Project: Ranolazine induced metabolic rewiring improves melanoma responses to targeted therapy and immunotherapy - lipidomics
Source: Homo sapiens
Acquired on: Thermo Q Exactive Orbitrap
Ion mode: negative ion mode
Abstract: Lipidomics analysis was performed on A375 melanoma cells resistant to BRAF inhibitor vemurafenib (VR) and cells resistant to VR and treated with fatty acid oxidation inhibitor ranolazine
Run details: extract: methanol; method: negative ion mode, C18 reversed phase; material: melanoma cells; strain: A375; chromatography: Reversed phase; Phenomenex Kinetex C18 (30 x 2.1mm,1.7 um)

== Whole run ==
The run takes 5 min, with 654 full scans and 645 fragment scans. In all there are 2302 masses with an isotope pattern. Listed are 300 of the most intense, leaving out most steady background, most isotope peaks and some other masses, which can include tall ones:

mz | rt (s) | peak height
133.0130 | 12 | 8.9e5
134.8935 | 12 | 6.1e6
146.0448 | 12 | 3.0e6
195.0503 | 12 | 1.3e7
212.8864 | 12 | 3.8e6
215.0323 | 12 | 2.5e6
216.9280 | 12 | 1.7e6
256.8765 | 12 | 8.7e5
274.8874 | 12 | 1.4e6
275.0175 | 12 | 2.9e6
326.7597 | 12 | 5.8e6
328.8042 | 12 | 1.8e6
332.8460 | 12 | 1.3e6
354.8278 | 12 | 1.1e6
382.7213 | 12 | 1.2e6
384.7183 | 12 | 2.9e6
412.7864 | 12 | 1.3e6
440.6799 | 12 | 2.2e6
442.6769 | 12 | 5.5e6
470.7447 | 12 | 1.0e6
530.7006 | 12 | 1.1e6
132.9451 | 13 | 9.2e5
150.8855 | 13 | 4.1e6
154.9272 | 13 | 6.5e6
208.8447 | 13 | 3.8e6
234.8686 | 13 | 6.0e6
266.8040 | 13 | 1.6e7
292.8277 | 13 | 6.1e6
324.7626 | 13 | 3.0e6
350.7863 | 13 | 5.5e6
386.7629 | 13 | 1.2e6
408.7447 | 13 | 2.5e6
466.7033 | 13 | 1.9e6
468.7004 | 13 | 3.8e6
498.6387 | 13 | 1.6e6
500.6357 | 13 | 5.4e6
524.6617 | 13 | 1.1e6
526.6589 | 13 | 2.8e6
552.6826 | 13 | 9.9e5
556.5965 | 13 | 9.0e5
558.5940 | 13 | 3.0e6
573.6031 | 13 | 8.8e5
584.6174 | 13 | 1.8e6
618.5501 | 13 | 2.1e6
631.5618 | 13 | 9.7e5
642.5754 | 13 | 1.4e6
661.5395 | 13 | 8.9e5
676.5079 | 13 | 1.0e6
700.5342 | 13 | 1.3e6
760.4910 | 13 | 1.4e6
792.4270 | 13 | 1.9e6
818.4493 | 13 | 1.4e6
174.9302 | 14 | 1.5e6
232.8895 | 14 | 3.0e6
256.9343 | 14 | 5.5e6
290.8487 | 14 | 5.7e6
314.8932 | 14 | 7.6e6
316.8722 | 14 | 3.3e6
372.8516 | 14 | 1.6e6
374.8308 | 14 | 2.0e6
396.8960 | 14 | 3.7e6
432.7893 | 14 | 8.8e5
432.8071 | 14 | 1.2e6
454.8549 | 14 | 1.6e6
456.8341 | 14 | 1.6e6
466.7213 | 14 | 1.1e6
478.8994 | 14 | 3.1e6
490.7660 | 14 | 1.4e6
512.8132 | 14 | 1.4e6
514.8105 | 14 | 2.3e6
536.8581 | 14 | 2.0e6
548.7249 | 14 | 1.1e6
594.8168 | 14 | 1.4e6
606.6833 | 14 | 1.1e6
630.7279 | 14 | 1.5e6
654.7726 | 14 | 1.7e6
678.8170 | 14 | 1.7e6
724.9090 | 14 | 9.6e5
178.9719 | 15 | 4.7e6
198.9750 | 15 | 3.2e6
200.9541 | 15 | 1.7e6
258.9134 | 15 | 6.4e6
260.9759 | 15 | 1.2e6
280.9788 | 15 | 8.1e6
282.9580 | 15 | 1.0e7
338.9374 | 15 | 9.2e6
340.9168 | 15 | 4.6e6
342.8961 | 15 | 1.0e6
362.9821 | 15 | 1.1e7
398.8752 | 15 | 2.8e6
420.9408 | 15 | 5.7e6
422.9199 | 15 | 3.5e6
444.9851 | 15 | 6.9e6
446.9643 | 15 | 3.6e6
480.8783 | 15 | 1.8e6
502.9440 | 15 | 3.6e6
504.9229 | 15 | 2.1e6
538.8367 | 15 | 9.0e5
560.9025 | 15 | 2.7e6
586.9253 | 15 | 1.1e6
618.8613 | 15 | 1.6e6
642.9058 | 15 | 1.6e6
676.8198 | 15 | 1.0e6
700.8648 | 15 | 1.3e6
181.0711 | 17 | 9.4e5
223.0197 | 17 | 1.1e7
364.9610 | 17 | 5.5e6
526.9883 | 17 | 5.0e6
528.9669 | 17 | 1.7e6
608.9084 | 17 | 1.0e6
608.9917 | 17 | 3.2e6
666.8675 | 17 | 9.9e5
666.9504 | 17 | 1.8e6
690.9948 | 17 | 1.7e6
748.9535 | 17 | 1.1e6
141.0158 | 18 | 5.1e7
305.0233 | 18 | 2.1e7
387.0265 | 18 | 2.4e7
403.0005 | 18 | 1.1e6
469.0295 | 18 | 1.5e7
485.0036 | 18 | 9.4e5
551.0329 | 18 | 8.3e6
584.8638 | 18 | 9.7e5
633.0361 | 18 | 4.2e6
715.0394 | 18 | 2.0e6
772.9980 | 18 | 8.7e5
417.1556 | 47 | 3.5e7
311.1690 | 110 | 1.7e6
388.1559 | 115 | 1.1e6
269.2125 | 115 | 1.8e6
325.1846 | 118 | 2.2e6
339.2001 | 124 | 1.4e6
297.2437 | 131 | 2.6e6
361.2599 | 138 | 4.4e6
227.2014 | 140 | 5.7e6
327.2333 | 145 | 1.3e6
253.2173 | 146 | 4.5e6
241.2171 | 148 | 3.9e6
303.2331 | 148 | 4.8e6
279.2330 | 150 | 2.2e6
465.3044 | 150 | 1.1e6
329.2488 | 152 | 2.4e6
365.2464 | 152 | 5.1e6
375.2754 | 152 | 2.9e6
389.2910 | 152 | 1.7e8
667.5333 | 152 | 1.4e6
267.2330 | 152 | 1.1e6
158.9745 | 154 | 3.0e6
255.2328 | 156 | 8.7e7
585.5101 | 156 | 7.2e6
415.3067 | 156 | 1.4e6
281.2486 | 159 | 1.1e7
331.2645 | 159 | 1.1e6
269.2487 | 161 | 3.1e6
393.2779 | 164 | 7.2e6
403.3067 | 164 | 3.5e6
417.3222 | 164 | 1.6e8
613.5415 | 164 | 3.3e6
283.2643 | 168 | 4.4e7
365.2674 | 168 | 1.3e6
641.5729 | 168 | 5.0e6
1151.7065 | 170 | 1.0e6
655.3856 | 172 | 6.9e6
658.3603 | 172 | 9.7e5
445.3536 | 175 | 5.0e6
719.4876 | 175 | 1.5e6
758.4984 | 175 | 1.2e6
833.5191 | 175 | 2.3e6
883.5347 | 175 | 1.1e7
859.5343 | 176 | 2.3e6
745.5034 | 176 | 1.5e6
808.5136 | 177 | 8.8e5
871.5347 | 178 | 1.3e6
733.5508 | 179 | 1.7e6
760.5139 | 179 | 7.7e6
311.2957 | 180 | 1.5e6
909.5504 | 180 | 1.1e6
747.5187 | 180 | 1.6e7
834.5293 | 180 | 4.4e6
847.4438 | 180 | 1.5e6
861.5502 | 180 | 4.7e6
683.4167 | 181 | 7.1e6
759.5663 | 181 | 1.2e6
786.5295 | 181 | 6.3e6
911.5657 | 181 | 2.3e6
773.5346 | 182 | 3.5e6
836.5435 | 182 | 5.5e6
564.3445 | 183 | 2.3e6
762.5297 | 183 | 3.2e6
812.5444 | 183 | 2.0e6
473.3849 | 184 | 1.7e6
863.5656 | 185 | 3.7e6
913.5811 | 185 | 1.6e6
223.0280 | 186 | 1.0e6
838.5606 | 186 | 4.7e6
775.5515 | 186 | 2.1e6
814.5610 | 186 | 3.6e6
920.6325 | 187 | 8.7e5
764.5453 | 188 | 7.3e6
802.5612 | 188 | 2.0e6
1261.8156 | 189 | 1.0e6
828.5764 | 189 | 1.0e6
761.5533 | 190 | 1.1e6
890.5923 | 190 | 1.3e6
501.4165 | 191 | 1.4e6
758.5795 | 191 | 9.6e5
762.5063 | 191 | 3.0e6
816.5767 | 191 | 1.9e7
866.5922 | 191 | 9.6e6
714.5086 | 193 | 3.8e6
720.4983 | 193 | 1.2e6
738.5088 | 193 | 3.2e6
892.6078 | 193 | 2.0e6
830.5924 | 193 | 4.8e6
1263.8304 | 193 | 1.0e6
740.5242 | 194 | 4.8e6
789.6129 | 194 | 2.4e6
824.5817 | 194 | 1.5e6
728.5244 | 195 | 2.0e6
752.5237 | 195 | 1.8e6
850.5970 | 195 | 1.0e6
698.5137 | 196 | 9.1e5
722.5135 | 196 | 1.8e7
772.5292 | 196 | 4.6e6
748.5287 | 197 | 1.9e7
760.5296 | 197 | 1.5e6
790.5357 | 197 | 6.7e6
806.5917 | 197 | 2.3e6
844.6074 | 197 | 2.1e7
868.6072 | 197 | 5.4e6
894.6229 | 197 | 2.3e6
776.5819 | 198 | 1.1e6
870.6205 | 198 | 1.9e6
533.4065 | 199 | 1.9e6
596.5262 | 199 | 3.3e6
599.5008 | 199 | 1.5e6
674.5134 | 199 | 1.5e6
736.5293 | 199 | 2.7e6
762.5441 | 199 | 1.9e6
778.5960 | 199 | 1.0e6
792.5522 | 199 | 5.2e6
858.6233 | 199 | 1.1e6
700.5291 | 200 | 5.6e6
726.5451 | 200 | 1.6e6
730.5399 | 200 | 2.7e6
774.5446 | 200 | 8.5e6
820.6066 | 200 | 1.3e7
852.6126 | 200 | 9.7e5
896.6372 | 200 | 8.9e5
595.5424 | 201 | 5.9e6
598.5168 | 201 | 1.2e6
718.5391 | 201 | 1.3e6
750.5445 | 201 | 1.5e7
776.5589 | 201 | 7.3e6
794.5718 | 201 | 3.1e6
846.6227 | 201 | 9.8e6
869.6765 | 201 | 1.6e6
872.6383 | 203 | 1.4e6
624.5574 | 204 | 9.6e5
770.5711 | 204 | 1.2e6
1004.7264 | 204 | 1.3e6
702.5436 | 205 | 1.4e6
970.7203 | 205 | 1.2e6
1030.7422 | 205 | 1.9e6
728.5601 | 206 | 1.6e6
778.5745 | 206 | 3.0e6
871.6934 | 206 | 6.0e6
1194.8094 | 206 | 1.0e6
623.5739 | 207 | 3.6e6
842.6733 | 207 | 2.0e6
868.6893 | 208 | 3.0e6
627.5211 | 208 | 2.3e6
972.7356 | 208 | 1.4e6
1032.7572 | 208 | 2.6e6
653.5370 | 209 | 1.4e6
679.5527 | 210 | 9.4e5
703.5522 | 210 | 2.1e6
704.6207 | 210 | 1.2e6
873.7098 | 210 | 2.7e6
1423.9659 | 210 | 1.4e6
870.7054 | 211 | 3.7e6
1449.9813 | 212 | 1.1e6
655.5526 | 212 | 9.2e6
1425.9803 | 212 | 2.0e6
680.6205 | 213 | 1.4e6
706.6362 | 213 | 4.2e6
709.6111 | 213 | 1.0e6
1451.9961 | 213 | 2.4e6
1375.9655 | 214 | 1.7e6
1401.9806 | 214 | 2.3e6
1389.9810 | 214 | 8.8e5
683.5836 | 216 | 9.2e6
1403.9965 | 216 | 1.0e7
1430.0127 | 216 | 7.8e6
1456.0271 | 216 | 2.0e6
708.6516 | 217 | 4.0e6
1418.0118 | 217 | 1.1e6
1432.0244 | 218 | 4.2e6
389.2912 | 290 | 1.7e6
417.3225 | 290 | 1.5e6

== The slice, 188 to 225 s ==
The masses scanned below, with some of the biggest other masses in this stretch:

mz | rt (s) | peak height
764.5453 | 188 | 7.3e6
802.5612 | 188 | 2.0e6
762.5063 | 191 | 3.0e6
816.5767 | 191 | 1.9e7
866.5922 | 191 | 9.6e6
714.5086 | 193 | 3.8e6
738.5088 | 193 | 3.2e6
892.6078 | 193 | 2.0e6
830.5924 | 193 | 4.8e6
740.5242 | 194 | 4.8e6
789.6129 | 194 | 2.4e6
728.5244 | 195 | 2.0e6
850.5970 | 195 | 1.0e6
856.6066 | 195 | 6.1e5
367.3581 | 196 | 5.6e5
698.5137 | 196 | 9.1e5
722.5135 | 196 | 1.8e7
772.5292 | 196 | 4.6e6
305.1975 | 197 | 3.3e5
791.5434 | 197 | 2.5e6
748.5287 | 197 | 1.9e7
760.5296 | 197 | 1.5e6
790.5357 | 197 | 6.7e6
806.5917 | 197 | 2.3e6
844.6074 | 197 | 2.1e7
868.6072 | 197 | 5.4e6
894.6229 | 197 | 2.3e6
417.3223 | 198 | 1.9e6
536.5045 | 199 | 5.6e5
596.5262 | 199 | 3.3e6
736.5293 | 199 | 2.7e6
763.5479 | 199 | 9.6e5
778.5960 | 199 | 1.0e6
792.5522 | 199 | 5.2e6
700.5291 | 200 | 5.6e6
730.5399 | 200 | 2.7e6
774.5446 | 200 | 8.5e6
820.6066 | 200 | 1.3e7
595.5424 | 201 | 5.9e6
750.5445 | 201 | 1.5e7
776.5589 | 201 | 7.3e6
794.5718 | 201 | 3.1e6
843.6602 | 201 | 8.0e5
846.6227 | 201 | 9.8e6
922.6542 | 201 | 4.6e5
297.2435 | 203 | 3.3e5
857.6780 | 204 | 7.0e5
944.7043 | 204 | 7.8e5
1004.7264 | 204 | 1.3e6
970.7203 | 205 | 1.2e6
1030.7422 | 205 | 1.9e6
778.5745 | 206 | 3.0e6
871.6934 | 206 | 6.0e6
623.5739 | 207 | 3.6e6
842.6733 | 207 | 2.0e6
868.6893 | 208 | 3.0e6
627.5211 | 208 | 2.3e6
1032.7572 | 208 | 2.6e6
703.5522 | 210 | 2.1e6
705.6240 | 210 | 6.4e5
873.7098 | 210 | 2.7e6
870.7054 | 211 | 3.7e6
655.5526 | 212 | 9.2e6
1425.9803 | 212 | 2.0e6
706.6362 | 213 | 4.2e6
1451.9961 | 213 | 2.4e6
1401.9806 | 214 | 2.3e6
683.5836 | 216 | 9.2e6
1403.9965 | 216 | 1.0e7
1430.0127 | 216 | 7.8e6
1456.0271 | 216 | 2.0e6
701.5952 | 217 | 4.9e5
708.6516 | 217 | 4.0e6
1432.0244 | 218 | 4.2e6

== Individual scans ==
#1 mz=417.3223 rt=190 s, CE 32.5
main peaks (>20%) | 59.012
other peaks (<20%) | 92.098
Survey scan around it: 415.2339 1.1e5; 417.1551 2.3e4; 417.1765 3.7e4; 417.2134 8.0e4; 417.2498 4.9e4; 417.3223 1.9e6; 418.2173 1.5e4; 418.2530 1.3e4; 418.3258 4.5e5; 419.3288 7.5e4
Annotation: The ion is C23H45O6-. This scan alone may not settle the call.

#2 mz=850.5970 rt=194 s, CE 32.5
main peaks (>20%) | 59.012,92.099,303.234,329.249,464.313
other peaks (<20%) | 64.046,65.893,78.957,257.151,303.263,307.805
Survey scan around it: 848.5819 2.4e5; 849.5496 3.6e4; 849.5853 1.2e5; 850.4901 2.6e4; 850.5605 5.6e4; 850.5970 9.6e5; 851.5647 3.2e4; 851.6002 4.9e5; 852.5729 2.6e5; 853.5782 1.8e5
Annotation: Ion formula probably C48H85NO9P-. This ion alone may not settle the call. Confidence 0.79.
Annotated peaks: 464.313 C27H44O6-•; 329.249 C22H33O2-; 303.234 C20H31O2-

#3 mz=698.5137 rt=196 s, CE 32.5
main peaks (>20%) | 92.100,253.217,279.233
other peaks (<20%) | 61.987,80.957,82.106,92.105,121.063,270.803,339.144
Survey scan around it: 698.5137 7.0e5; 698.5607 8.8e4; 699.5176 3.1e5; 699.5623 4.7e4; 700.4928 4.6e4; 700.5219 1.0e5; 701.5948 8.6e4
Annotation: Likely the lipid PE 34:1 (C39H76NO8P, [M-H-H2O]-). This ion alone may not settle the call. Confidence 0.88.
Annotated peaks: 279.233 C18H31O2-; 253.217 C16H29O2-

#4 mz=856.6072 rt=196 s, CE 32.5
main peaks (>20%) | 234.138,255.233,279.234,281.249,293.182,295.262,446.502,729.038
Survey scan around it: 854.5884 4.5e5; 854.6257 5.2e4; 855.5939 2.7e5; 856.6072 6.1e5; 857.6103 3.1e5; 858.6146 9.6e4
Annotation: Ion formula probably C47H87NO10P-. This scan alone may not settle the call. Confidence 0.70.
Annotated peaks: 281.249 C18H33O2-; 279.234 C18H31O2-; 255.233 C16H31O2-

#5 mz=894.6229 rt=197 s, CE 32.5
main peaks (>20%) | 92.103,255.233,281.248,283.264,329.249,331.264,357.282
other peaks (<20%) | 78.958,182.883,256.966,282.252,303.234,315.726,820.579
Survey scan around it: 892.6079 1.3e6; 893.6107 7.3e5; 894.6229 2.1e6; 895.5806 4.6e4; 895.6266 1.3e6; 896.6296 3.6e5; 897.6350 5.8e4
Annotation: Likely formula C48H86NO8P ([M+CH3COO]-, ion C50H89NO10P-). Confidence 0.88. Class: Glycerophospholipids.
Annotated peaks: 331.264 C22H35O2-; 329.249 C22H33O2-; 283.264 C18H35O2-; 281.248 C18H33O2-; 255.233 C16H31O2-

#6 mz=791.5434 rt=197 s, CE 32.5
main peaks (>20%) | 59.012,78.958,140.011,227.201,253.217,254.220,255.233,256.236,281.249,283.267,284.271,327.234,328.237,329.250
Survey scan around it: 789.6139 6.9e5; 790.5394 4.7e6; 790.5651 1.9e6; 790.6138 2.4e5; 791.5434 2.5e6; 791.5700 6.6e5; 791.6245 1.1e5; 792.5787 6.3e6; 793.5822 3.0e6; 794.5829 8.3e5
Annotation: Ion formula probably C45H77NO8P-. The selected precursor is its M+1 isotope peak.

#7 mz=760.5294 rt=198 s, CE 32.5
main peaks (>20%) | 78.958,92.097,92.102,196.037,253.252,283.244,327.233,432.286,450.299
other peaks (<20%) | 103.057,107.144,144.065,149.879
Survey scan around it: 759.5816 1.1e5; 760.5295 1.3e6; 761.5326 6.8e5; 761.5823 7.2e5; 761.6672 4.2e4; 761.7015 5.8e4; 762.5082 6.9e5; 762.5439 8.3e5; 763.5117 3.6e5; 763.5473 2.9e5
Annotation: Ion formula probably C44H75NO7P-. This scan alone may not settle the call.

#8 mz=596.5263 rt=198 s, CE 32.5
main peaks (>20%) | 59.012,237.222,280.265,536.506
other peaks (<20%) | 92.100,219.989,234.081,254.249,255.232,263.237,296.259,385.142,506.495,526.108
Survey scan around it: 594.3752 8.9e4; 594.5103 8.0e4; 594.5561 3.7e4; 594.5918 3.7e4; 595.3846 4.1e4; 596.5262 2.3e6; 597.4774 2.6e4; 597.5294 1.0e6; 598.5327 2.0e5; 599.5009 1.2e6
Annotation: The ion is C36H70NO5-.

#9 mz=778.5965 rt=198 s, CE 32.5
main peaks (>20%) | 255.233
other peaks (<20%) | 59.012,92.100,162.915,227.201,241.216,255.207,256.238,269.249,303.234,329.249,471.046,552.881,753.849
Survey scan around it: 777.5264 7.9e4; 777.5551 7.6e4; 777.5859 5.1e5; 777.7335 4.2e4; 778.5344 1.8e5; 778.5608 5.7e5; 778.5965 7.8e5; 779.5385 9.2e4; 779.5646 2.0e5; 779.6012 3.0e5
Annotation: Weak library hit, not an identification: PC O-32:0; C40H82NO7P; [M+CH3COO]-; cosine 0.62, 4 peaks.

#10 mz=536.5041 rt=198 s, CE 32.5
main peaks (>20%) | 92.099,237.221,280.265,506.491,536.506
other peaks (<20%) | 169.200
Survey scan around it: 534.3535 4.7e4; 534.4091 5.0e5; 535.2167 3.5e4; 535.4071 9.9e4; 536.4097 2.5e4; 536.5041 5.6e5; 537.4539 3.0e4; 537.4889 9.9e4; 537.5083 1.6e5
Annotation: Comes out with scan 8, and the two masses fit one molecule, C34H67NO3, as [M+CH3COO]- there and [M-H]- here. So this ion is probably C34H66NO3-.
Annotated peaks: 536.506 C34H66NO3- precursor; 280.265 C18H34NO-; 237.221 C16H29O-

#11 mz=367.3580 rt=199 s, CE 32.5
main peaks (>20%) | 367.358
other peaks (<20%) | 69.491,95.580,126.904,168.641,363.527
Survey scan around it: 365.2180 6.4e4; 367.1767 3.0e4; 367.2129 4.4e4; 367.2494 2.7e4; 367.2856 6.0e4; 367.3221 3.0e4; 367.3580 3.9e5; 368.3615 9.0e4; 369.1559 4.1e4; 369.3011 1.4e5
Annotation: The ion is C24H47O2-. This scan alone may not settle the call.

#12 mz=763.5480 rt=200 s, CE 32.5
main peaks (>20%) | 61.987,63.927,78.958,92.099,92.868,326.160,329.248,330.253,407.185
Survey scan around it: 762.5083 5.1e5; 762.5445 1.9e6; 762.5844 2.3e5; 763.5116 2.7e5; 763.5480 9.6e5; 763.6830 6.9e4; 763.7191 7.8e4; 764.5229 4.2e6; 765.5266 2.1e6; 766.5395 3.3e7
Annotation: Ion formula probably C44H77NO7P-. The selected precursor is its M+1 isotope peak.

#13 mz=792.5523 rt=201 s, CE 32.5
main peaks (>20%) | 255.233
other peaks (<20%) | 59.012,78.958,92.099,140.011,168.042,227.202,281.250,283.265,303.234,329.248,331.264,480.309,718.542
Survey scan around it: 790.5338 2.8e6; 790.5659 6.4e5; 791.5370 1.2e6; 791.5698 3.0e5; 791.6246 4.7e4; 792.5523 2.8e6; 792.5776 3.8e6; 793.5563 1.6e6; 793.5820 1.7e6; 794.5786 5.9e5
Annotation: Likely the lipid PE 38:2 (C43H82NO8P, [M+Na-2H]-). This ion alone may not settle the call. Confidence 0.85. The spectrum may be mixed.
Annotated peaks: 331.264 C22H35O2-; 329.248 C22H33O2-; 283.265 C18H35O2-; 255.233 C16H31O2-

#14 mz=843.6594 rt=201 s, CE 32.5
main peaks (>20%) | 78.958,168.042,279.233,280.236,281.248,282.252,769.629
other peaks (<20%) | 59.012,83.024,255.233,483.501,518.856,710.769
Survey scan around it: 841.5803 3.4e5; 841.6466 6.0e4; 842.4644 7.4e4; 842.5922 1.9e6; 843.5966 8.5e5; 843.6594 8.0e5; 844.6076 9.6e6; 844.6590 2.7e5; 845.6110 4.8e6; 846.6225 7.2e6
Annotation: Likely formula C45H89N2O6P ([M+CH3COO]-, ion C47H92N2O8P-). The spectrum may be mixed.

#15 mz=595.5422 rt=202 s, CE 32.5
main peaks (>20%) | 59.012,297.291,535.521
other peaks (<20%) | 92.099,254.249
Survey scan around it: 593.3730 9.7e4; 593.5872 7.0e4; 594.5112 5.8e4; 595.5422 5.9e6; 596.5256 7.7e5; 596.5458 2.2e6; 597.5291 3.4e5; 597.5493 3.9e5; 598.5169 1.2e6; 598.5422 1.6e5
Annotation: Ion formula probably C36H71N2O4-.

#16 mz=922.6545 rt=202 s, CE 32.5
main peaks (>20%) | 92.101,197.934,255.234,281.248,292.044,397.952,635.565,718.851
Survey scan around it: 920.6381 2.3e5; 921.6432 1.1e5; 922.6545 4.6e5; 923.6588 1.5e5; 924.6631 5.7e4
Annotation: Ion formula probably C50H94NNaO10P-. This ion alone may not settle the call. Confidence 0.62.
Annotated peaks: 281.248 C18H33O2-; 255.234 C16H31O2-; 197.934 C4NaO6P-•

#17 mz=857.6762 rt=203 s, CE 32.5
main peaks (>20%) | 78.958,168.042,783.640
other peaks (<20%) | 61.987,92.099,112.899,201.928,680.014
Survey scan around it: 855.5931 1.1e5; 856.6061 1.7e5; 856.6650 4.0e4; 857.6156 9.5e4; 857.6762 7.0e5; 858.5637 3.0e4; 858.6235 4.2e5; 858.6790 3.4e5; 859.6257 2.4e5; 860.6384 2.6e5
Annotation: The ion is C48H94N2O8P-. Confidence 0.98. Class: Sphingolipids.
Annotated peaks: 783.640 C45H88N2O6P- (C3H6O2 lost); 168.042 C4H11NO4P-

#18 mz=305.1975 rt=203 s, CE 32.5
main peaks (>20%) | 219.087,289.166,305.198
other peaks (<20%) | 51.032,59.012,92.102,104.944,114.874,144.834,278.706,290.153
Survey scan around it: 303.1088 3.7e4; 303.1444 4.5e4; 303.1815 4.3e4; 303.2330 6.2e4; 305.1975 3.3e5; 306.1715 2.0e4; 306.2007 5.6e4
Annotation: Ion formula probably C15H29O6-. This scan alone may not settle the call. Confidence 0.70.
Annotated peaks: 305.198 C15H29O6- precursor; 289.166 C14H25O6- (CH4 lost); 219.087 C9H15O6- (C6H14 lost)

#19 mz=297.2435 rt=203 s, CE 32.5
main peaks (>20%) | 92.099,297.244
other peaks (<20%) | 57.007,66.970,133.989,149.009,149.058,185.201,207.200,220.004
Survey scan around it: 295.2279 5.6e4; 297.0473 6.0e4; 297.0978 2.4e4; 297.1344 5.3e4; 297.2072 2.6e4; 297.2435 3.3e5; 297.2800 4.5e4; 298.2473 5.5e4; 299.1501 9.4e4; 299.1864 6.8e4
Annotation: Ion formula probably C18H33O3-. This scan alone may not settle the call.

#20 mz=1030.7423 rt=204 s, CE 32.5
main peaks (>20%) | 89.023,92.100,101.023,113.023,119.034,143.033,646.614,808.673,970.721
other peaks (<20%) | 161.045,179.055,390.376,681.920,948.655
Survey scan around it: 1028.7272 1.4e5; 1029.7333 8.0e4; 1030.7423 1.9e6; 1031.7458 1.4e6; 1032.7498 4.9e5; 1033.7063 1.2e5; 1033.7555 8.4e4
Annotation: The ion is C56H104NO15-.

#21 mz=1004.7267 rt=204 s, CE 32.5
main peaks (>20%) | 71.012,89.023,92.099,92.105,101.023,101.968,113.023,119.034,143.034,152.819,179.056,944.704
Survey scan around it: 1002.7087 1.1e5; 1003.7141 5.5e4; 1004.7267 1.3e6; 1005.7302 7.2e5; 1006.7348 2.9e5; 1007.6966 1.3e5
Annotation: Ion formula probably C54H102NO15-. Some main peaks are unassigned, so the spectrum may be mixed.

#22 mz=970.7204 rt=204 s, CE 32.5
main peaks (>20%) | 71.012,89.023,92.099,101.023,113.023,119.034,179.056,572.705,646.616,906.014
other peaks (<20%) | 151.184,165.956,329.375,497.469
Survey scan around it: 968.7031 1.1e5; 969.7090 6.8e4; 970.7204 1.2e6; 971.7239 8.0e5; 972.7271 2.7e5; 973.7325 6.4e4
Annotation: Appears at about the same time as scan 20, which has this ion among its fragments, so it may be a piece formed before the scan. From this scan alone: Ion formula probably C54H100NO13-. Some main peaks are unassigned, so the spectrum may be mixed.

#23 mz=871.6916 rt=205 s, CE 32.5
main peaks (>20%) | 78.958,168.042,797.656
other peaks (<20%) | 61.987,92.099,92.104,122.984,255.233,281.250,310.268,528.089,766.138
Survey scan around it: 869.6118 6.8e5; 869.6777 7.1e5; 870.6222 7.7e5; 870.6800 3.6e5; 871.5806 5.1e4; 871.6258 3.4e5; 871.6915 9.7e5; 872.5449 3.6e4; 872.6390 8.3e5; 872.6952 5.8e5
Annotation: Likely formula C47H93N2O6P ([M+CH3COO]-, ion C49H96N2O8P-). Confidence 0.98. Class: Sphingolipids.
Annotated peaks: 797.656 C46H90N2O6P- (C3H6O2 lost); 168.042 C4H11NO4P-

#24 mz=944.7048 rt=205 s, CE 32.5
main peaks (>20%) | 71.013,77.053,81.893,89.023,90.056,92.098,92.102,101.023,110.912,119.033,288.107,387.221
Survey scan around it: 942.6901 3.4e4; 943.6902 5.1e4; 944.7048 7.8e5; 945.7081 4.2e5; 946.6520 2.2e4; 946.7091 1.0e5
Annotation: Comes out with scan 21, which has this ion among its fragments, so it may be a piece broken off in the ion source. From this scan alone: Ion formula probably C52H98NO13-.

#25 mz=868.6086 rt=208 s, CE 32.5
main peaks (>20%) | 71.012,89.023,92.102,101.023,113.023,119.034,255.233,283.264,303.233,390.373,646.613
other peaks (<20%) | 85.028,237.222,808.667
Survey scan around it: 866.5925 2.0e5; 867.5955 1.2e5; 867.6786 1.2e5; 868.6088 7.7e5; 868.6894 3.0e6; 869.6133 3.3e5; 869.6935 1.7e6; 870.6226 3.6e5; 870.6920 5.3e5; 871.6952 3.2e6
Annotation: Ion formula probably C48H87NO10P-. The spectrum may be mixed.

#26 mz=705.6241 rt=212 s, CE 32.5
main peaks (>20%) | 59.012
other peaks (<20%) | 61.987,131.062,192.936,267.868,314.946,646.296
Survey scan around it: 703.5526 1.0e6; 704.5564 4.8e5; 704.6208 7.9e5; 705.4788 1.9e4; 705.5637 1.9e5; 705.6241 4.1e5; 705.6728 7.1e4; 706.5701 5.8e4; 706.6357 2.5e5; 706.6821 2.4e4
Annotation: The ion is C44H82NO5-. The selected precursor is its M+1 isotope peak.

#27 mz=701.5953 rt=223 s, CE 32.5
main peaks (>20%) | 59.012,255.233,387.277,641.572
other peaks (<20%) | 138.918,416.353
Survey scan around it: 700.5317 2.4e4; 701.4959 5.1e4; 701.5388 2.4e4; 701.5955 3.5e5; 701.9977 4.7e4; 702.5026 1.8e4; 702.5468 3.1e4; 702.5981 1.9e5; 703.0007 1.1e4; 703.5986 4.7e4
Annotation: Ion formula probably C41H81O8-. This ion alone may not settle the call.

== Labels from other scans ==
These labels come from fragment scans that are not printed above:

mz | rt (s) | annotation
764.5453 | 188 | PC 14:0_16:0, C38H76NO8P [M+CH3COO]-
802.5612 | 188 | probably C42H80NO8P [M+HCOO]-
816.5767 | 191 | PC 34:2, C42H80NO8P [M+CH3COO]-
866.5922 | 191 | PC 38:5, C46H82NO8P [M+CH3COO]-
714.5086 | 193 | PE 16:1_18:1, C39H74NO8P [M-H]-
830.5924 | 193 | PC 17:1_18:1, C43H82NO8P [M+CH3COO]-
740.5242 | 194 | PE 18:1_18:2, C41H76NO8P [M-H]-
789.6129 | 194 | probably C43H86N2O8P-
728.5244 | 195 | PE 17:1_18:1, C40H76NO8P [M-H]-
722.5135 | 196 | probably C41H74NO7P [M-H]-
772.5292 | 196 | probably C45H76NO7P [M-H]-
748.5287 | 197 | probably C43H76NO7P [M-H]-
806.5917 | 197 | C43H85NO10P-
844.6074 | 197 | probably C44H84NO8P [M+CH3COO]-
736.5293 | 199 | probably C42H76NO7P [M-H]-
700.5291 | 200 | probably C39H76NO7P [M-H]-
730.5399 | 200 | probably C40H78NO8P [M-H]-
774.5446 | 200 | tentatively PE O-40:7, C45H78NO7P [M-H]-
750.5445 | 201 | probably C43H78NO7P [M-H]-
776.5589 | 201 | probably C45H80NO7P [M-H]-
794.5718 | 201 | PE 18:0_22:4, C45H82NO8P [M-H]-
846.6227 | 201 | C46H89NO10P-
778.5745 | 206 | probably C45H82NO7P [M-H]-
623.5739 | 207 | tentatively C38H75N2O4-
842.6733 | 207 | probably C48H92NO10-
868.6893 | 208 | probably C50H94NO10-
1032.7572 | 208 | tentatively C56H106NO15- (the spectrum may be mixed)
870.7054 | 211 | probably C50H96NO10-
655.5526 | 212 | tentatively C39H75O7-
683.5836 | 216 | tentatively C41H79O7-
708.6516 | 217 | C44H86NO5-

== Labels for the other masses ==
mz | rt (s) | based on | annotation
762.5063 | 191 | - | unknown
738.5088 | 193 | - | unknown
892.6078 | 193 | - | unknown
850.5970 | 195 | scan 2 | tentatively C48H85NO9P-
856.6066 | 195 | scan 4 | tentatively C47H87NO10P-
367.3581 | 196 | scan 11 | probably C24H47O2-
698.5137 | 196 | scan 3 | likely PE 34:1, C39H76NO8P [M-H-H2O]-
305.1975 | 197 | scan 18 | tentatively C15H29O6-
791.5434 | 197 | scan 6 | perhaps an isotope peak of C45H77NO8P-
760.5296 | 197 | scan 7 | tentatively C44H75NO7P-
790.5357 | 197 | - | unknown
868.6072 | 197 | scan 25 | tentatively C48H87NO10P- (the spectrum may be mixed)
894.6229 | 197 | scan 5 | probably C48H86NO8P [M+CH3COO]-
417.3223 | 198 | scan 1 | probably C23H45O6-
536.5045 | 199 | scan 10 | probably C34H67NO3 [M-H]-
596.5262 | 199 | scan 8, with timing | probably [M+CH3COO]- of the molecule that gives 536.5045 (C34H67NO3)
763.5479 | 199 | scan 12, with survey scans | probably an isotope peak of 762.5441
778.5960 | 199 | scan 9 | unknown
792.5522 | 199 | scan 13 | likely PE 38:2, C43H82NO8P [M+Na-2H]- (the spectrum may be mixed)
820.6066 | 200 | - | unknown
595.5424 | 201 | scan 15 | tentatively C36H71N2O4-
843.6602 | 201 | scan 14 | probably C45H89N2O6P [M+CH3COO]- (the spectrum may be mixed)
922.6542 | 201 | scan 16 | tentatively C50H94NNaO10P-
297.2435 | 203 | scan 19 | tentatively C18H33O3-
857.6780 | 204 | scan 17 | C48H94N2O8P-
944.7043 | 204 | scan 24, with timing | C52H98NO13-, probably an in-source fragment of the molecule that gives 1004.7264 (tentatively C54H102NO15-)
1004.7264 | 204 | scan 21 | tentatively C54H102NO15- (the spectrum may be mixed)
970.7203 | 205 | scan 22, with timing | C54H100NO13-, probably an in-source fragment of the molecule that gives 1030.7422 (C56H104NO15-)
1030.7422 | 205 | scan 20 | probably C56H104NO15-
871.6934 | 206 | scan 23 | probably C47H93N2O6P [M+CH3COO]-
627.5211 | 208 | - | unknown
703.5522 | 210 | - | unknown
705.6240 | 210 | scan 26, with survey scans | probably an isotope peak of 704.6207
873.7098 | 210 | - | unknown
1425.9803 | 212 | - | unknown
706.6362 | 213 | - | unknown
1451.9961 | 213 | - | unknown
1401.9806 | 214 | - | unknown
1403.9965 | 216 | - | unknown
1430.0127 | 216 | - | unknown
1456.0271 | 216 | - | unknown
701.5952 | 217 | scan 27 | tentatively C41H81O8-
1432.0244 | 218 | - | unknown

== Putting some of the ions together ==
- At 199 s, 2 masses probably come from one molecule, C34H67NO3: 536.5045 [M-H]- and 596.5262 [M+CH3COO]-.